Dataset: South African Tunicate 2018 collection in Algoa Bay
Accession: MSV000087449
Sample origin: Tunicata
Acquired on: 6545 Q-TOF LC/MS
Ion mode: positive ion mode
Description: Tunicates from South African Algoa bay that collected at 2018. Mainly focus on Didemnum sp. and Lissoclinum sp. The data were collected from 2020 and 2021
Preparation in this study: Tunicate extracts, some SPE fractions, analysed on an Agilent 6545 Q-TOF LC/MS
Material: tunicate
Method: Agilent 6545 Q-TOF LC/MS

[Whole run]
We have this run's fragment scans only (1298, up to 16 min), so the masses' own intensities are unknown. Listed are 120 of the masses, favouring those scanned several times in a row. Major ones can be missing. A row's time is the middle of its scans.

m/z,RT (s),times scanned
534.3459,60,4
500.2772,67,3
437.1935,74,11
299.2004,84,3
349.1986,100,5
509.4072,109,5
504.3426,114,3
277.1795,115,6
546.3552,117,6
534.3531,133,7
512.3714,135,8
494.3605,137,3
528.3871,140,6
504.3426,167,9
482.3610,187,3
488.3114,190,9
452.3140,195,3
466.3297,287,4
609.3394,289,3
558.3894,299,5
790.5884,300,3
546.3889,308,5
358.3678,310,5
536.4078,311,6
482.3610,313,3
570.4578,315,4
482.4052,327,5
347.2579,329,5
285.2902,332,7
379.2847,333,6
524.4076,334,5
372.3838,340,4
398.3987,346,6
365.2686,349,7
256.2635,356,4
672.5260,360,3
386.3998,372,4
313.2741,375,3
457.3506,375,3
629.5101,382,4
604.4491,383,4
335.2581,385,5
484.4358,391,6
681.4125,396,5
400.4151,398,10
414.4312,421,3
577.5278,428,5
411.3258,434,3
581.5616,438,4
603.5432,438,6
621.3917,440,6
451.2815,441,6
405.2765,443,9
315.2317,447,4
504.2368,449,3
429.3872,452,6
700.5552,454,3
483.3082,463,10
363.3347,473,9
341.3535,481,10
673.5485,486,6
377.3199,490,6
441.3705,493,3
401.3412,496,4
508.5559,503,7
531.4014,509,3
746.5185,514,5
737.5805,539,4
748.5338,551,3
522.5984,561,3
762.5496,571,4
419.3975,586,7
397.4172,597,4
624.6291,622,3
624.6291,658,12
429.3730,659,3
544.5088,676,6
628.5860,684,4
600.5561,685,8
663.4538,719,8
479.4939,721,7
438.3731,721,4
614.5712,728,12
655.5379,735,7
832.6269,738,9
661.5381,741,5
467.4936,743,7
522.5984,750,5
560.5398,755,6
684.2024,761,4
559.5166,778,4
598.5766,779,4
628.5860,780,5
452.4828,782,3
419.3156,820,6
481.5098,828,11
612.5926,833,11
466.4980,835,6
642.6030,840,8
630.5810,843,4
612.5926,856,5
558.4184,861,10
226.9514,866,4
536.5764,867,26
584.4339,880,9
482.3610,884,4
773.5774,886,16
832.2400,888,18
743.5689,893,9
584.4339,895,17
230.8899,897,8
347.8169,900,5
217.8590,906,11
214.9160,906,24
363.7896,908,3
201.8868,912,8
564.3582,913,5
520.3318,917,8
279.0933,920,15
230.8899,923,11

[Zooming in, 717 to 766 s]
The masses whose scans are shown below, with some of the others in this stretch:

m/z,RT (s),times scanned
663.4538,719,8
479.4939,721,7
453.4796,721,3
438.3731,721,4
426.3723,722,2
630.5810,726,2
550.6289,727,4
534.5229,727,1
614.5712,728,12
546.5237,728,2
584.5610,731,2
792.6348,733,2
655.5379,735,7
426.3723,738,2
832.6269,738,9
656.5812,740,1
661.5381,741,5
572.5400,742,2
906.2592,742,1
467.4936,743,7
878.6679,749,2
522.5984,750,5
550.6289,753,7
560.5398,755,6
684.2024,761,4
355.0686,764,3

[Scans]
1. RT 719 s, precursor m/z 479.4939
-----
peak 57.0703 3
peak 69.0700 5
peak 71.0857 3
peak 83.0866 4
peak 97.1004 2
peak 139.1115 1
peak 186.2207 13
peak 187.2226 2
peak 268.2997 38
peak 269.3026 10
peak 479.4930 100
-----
C31H63N2O+; most likely C31H62N2O as [M+H]+. No structure assigned.
Chance of each structure for C31H62N2O [M+H]+: CCCCCCCCC=CCCCCCCCCNC(=O)NCCCCCCCCCCCC (in silico) 0.18; none of these 0.82
Annotated peaks: m/z 479.4930 C31H63N2O+ (precursor); m/z 268.2997 C18H38N+; m/z 186.2207 C12H28N+; m/z 97.1004 C7H13+; m/z 71.0857 C5H11+; m/z 69.0700 C5H9+; m/z 57.0703 C4H9+

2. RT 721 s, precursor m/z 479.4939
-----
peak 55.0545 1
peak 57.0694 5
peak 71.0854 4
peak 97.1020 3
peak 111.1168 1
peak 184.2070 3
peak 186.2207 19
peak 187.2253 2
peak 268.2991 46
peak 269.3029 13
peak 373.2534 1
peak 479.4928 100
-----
C31H63N2O+; most likely C31H62N2O as [M+H]+. No structure assigned.
Chance of each structure for C31H62N2O [M+H]+: CCCCCCCCC=CCCCCCCCCNC(=O)NCCCCCCCCCCCC (in silico) 0.18; none of these 0.82
Annotated peaks: m/z 479.4928 C31H63N2O+ (precursor); m/z 268.2991 C18H38N+; m/z 186.2207 C12H28N+; m/z 97.1020 C7H13+; m/z 71.0854 C5H11+; m/z 57.0694 C4H9+

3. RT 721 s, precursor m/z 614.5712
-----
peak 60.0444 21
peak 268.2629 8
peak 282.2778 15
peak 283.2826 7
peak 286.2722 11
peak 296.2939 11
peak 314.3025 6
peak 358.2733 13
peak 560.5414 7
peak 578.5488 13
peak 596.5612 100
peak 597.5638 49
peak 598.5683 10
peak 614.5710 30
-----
C37H76NO5+; most likely C37H75NO5 as [M+H]+. No structure assigned. Class: Sphingolipids.
Annotated peaks: m/z 614.5710 C37H76NO5+ (precursor); m/z 596.5612 C37H74NO4+ loss of H2O; m/z 578.5488 C37H72NO3+ loss of 2 H2O; m/z 560.5414 C37H70NO2+ loss of 3 H2O; m/z 296.2939 C19H38NO+; m/z 282.2778 C18H36NO+; m/z 268.2629 C17H34NO+; m/z 60.0444 C2H6NO+

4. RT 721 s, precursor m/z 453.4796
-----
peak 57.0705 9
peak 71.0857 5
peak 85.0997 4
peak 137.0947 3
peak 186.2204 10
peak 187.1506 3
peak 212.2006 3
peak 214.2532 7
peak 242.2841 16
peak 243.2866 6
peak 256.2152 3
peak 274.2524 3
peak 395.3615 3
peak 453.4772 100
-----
Best ion formula, uncertain: C29H61N2O+. This scan alone may not settle the call.

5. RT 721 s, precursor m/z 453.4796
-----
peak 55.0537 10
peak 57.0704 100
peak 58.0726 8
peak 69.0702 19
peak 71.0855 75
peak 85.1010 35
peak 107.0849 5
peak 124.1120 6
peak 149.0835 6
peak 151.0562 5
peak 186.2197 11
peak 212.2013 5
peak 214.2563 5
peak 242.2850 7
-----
Ion formula C29H61N2O+; adduct and structure open.
Annotated peaks: m/z 242.2850 C16H36N+; m/z 212.2013 C13H26NO+; m/z 124.1120 C8H14N+; m/z 107.0849 C8H11+; m/z 85.1010 C6H13+; m/z 71.0855 C5H11+; m/z 69.0702 C5H9+; m/z 57.0704 C4H9+; m/z 55.0537 C4H7+

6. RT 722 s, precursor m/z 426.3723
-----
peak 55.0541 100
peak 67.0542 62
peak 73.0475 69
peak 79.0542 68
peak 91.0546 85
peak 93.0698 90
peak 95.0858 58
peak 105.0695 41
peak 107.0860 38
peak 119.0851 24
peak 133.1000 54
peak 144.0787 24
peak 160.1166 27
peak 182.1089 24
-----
By mass alone: 119.0851 C9H11+, 107.0860 C8H11+, 105.0695 C8H9+, 95.0858 C7H11+, 93.0698 C7H9+, 91.0546 C7H7+, 79.0542 C6H7+, 67.0542 C5H7+, 55.0541 C4H7+. Formula candidates: C29H48NO+, score 0.44.

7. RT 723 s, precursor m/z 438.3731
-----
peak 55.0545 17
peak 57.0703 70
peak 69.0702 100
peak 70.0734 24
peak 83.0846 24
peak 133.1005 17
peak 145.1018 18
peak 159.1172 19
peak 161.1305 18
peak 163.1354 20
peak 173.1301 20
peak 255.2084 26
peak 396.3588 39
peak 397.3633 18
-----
By mass alone: 159.1172 C12H15+, 145.1018 C11H13+, 133.1005 C10H13+, 83.0846 C6H11+, 69.0702 C5H9+, 57.0703 C4H9+, 55.0545 C4H7+.

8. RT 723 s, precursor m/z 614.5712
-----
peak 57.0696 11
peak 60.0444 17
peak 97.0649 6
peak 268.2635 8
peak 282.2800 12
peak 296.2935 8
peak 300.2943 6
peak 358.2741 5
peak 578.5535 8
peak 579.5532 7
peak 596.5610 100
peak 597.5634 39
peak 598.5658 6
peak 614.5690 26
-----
C37H76NO5+; most likely C37H75NO5 as [M+H]+. No structure assigned.
Annotated peaks: m/z 614.5690 C37H76NO5+ (precursor); m/z 596.5610 C37H74NO4+ loss of H2O; m/z 578.5535 C37H72NO3+ loss of 2 H2O; m/z 296.2935 C19H38NO+; m/z 282.2800 C18H36NO+; m/z 268.2635 C17H34NO+; m/z 97.0649 C6H9O+; m/z 60.0444 C2H6NO+; m/z 57.0696 C4H9+

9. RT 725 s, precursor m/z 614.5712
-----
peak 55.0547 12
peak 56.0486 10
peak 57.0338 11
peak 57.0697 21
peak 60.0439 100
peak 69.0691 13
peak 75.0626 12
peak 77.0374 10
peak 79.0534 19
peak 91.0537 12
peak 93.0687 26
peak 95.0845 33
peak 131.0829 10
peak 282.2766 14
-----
Likely the lipid Cer 37:0;O4 (C37H75NO5, [M+H]+). This scan alone may not settle the call.
Annotated peaks: m/z 95.0845 C7H11+; m/z 91.0537 C7H7+; m/z 79.0534 C6H7+; m/z 69.0691 C5H9+; m/z 60.0439 C2H6NO+; m/z 57.0697 C4H9+; m/z 57.0338 C3H5O+; m/z 56.0486 C3H6N+; m/z 55.0547 C4H7+

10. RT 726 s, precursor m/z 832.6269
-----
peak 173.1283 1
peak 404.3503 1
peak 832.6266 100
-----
Likely the lipid HexCer 41:3;O3 (C47H87NO9, [M+Na]+). This scan alone may not settle the call.

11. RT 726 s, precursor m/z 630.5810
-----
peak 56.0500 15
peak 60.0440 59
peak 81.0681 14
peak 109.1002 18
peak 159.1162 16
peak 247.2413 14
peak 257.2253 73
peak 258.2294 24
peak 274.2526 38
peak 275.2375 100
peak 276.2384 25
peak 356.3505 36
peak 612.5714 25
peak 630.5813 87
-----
Best ion formula, uncertain: C41H76NO3+.
Annotated peaks: m/z 630.5813 C41H76NO3+ (precursor); m/z 612.5714 C41H74NO2+ loss of H2O; m/z 356.3505 C22H46NO2+; m/z 275.2375 C19H31O+; m/z 274.2526 C19H32N+; m/z 257.2253 C19H29+; m/z 247.2413 C18H31+; m/z 159.1162 C12H15+; m/z 109.1002 C8H13+; m/z 60.0440 C2H6NO+; m/z 56.0500 C3H6N+

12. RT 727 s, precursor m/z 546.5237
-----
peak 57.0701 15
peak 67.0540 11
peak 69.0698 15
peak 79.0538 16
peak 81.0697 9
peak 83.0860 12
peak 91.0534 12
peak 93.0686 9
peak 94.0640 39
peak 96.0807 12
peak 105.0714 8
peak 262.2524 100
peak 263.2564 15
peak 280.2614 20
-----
Tentatively the lipid Cer 36:2;O2 (C36H69NO3, [M+H-H2O]+).
Annotated peaks: m/z 262.2524 C18H32N+; m/z 96.0807 C6H10N+; m/z 91.0534 C7H7+; m/z 83.0860 C6H11+; m/z 81.0697 C6H9+; m/z 79.0538 C6H7+; m/z 69.0698 C5H9+; m/z 67.0540 C5H7+; m/z 57.0701 C4H9+

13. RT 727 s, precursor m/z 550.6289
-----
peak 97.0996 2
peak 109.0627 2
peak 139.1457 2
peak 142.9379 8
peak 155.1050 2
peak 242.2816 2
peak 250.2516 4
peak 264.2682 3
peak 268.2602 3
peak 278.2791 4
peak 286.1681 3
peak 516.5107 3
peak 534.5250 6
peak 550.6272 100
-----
Best ion formula, uncertain: C38H80N+.

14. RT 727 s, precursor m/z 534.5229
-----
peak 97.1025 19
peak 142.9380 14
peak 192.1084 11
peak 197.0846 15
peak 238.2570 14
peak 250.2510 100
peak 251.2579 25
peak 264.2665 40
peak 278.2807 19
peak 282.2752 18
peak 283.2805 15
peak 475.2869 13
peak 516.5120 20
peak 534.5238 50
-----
Best ion formula, uncertain: C35H68NO2+. This scan alone may not settle the call.

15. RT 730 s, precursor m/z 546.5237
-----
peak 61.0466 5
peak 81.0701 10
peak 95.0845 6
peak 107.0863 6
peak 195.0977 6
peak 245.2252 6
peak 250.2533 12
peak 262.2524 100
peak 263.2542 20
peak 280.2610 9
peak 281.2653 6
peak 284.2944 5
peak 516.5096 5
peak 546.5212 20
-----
Ion formula C36H68NO2+; adduct and structure open.
Annotated peaks: m/z 546.5212 C36H68NO2+ (precursor); m/z 284.2944 C18H38NO+; m/z 262.2524 C18H32N+; m/z 250.2533 C17H32N+; m/z 245.2252 C18H29+; m/z 107.0863 C8H11+; m/z 95.0845 C7H11+; m/z 81.0701 C6H9+

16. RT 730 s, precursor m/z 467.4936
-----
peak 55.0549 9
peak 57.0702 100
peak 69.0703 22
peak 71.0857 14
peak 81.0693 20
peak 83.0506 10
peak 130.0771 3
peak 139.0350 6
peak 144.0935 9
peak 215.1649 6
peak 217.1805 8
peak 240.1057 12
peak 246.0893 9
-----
Ion formula C30H63N2O+; adduct and structure open.
Annotated peaks: m/z 81.0693 C6H9+; m/z 71.0857 C5H11+; m/z 69.0703 C5H9+; m/z 57.0702 C4H9+; m/z 55.0549 C4H7+

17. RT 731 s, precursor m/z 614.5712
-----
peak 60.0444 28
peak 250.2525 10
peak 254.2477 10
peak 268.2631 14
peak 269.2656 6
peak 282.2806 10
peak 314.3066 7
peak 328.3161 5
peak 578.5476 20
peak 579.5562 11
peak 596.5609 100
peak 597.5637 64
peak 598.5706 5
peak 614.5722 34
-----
C37H76NO5+; most likely C37H75NO5 as [M+H]+. No structure assigned.
Annotated peaks: m/z 614.5722 C37H76NO5+ (precursor); m/z 596.5609 C37H74NO4+ loss of H2O; m/z 578.5476 C37H72NO3+ loss of 2 H2O; m/z 314.3066 C19H40NO2+; m/z 268.2631 C17H34NO+; m/z 254.2477 C16H32NO+; m/z 250.2525 C17H32N+; m/z 60.0444 C2H6NO+

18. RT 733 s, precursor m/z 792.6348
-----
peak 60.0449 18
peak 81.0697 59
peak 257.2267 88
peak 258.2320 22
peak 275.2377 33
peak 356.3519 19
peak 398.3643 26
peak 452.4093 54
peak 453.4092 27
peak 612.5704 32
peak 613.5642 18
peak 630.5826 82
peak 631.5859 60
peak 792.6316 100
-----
Tentatively the lipid HexCer 41:4;O2 (C47H85NO8, [M+H]+).
Annotated peaks: m/z 792.6316 C47H86NO8+ (precursor); m/z 631.5859 C38H79O6+; m/z 630.5826 C41H76NO3+; m/z 612.5704 C41H74NO2+; m/z 453.4092 C32H53O+; m/z 452.4093 C28H54NO3+; m/z 398.3643 C24H48NO3+; m/z 356.3519 C22H46NO2+; m/z 275.2377 C19H31O+; m/z 257.2267 C19H29+; m/z 81.0697 C6H9+; m/z 60.0449 C2H6NO+

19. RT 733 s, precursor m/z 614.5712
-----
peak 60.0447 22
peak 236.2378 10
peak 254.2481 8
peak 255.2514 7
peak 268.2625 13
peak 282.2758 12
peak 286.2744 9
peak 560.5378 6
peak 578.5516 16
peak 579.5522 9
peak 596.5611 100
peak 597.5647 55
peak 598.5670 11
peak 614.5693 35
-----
C37H76NO5+; most likely C37H75NO5 as [M+H]+. No structure assigned. Class: Sphingolipids.
Annotated peaks: m/z 614.5693 C37H76NO5+ (precursor); m/z 596.5611 C37H74NO4+ loss of H2O; m/z 578.5516 C37H72NO3+ loss of 2 H2O; m/z 560.5378 C37H70NO2+ loss of 3 H2O; m/z 286.2744 C17H36NO2+; m/z 268.2625 C17H34NO+; m/z 254.2481 C16H32NO+; m/z 236.2378 C16H30N+; m/z 60.0447 C2H6NO+

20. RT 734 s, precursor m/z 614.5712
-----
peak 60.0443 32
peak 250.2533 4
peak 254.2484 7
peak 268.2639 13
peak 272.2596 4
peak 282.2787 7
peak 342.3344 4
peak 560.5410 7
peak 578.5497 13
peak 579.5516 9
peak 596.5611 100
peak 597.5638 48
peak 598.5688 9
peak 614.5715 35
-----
C37H76NO5+; most likely C37H75NO5 as [M+H]+. No structure assigned. Class: Sphingolipids.
Annotated peaks: m/z 614.5715 C37H76NO5+ (precursor); m/z 596.5611 C37H74NO4+ loss of H2O; m/z 578.5497 C37H72NO3+ loss of 2 H2O; m/z 560.5410 C37H70NO2+ loss of 3 H2O; m/z 282.2787 C18H36NO+; m/z 272.2596 C16H34NO2+; m/z 268.2639 C17H34NO+; m/z 254.2484 C16H32NO+; m/z 250.2533 C17H32N+; m/z 60.0443 C2H6NO+

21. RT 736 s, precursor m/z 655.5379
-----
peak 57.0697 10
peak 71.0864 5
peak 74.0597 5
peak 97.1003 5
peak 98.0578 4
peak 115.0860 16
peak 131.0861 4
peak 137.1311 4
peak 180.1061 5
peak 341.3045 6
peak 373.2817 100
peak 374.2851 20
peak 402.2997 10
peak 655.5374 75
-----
By mass alone: 115.0860 C5H11N2O+, 97.1003 C7H13+, 74.0597 C3H8NO+, 57.0697 C4H9+.

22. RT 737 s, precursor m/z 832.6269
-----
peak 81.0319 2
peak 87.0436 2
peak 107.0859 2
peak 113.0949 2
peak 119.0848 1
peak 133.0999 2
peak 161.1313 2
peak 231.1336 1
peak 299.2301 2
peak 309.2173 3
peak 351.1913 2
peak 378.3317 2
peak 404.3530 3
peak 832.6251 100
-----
Tentatively the lipid HexCer 41:3;O3 (C47H87NO9, [M+Na]+). This scan alone may not settle the call.
Annotated peaks: m/z 832.6251 C47H87NNaO9+ (precursor); m/z 404.3530 C26H46NO2+; m/z 309.2173 C20H30NaO+; m/z 119.0848 C9H11+; m/z 107.0859 C8H11+; m/z 87.0436 C4H7O2+; m/z 81.0319 C3H6NaO+

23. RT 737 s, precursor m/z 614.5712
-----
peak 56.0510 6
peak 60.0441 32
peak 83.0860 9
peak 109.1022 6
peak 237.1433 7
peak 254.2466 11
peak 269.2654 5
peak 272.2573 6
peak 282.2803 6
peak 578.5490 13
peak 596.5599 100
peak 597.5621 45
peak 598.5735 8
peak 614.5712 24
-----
C37H76NO5+; most likely C37H75NO5 as [M+H]+. No structure assigned. Class: Sphingolipids.
Annotated peaks: m/z 614.5712 C37H76NO5+ (precursor); m/z 596.5599 C37H74NO4+ loss of H2O; m/z 578.5490 C37H72NO3+ loss of 2 H2O; m/z 282.2803 C18H36NO+; m/z 272.2573 C16H34NO2+; m/z 254.2466 C16H32NO+; m/z 83.0860 C6H11+; m/z 60.0441 C2H6NO+

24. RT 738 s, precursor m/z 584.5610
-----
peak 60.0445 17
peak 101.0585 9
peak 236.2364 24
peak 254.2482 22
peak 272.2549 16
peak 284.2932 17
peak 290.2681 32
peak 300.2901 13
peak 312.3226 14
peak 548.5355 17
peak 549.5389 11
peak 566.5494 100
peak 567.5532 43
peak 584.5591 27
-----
Tentatively the lipid Cer 36:0;O3 (C36H73NO4, [M+H]+). This scan alone may not settle the call.
Annotated peaks: m/z 584.5591 C36H74NO4+ (precursor); m/z 566.5494 C36H72NO3+ loss of H2O; m/z 300.2901 C18H38NO2+; m/z 290.2681 C16H36NO3+; m/z 284.2932 C18H38NO+; m/z 254.2482 C16H32NO+; m/z 236.2364 C16H30N+; m/z 60.0445 C2H6NO+

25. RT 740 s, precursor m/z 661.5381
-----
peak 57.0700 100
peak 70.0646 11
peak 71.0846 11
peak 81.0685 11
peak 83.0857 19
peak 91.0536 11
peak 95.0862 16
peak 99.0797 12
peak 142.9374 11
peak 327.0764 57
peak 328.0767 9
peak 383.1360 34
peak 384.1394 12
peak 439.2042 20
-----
By mass alone: 95.0862 C7H11+, 91.0536 C7H7+, 83.0857 C6H11+, 71.0846 C5H11+, 70.0646 C4H8N+, 57.0700 C4H9+.

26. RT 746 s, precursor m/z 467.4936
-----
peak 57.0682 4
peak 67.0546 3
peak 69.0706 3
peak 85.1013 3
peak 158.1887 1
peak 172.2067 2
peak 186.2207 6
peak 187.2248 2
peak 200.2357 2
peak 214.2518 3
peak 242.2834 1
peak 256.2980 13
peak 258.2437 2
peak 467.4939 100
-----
Ion formula C30H63N2O+; adduct and structure open. This scan alone may not settle the call.

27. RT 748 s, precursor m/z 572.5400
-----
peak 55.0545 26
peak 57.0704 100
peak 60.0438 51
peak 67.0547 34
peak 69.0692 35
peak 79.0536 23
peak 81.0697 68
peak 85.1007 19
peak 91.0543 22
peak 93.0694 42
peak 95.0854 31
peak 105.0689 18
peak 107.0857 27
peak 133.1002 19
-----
Best ion formula, uncertain: C38H70NO2+. This scan alone may not settle the call.
Annotated peaks: m/z 133.1002 C10H13+; m/z 107.0857 C8H11+; m/z 105.0689 C8H9+; m/z 95.0854 C7H11+; m/z 93.0694 C7H9+; m/z 91.0543 C7H7+; m/z 85.1007 C6H13+; m/z 81.0697 C6H9+; m/z 79.0536 C6H7+; m/z 69.0692 C5H9+; m/z 67.0547 C5H7+; m/z 60.0438 C2H6NO+; m/z 57.0704 C4H9+; m/z 55.0545 C4H7+

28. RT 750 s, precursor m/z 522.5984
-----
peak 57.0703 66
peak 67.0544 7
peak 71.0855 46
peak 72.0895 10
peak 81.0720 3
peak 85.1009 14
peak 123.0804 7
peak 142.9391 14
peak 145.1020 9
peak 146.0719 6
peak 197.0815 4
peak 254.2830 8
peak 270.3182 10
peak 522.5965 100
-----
C36H76N+; most likely C36H75N as [M+H]+. No structure assigned. Class: Organonitrogen compounds.
Annotated peaks: m/z 522.5965 C36H76N+ (precursor); m/z 254.2830 C17H36N+; m/z 85.1009 C6H13+; m/z 71.0855 C5H11+; m/z 57.0703 C4H9+

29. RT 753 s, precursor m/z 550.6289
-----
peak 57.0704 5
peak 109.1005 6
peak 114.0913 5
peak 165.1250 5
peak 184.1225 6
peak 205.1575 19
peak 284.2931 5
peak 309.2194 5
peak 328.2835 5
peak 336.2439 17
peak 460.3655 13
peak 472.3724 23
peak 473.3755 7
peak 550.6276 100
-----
Best ion formula, uncertain: C38H80N+.

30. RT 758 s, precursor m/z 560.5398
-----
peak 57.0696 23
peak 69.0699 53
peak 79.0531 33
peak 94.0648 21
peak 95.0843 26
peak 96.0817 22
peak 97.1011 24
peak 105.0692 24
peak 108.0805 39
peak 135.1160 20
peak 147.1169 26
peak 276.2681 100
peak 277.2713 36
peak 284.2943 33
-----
C37H70NO2+; most likely C37H71NO3 as [M+H-H2O]+. No structure assigned.
Annotated peaks: m/z 284.2943 C18H38NO+; m/z 276.2681 C19H34N+; m/z 147.1169 C11H15+; m/z 135.1160 C10H15+; m/z 108.0805 C7H10N+; m/z 105.0692 C8H9+; m/z 97.1011 C7H13+; m/z 96.0817 C6H10N+; m/z 94.0648 C6H8N+; m/z 69.0699 C5H9+; m/z 57.0696 C4H9+

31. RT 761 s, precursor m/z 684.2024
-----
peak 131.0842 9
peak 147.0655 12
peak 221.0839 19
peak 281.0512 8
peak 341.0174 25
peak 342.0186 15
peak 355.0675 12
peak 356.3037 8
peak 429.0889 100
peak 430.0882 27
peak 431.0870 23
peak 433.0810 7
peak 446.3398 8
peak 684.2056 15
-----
Likely siloxane background ion. This scan alone may not settle the call.

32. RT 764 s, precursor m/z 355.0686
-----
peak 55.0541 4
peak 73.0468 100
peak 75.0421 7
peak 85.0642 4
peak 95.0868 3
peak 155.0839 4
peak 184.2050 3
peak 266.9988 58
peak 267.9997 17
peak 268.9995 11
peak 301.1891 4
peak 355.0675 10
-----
Likely siloxane background ion.

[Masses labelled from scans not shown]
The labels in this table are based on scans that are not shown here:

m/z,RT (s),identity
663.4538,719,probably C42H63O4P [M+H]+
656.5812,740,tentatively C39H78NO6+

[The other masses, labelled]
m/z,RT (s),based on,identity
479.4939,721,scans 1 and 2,probably C31H62N2O [M+H]+
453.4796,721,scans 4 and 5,tentatively C29H61N2O+
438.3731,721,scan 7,unknown
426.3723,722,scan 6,unknown
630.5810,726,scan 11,tentatively C41H76NO3+
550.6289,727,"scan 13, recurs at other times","tentatively C38H80N+ (perhaps background, or a peak's tail)"
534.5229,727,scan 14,tentatively C35H68NO2+
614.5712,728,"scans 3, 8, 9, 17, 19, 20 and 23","likely Cer 37:0;O4, C37H75NO5 [M+H]+"
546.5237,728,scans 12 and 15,"tentatively Cer 36:2;O2, C36H69NO3 [M+H-H2O]+"
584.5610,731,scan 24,"tentatively Cer 36:0;O3, C36H73NO4 [M+H]+"
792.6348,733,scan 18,"tentatively HexCer 41:4;O2, C47H85NO8 [M+H]+"
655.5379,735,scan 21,unknown
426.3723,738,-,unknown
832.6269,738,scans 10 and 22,"likely HexCer 41:3;O3, C47H87NO9 [M+Na]+"
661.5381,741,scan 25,unknown
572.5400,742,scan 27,tentatively C38H70NO2+
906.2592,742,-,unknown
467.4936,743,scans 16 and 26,C30H63N2O+
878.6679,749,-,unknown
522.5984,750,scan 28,probably C36H75N [M+H]+
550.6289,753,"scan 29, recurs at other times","tentatively C38H80N+ (perhaps background, or a peak's tail)"
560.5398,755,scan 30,probably C37H71NO3 [M+H-H2O]+
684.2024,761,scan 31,probably a siloxane background ion
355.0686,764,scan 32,probably a siloxane background ion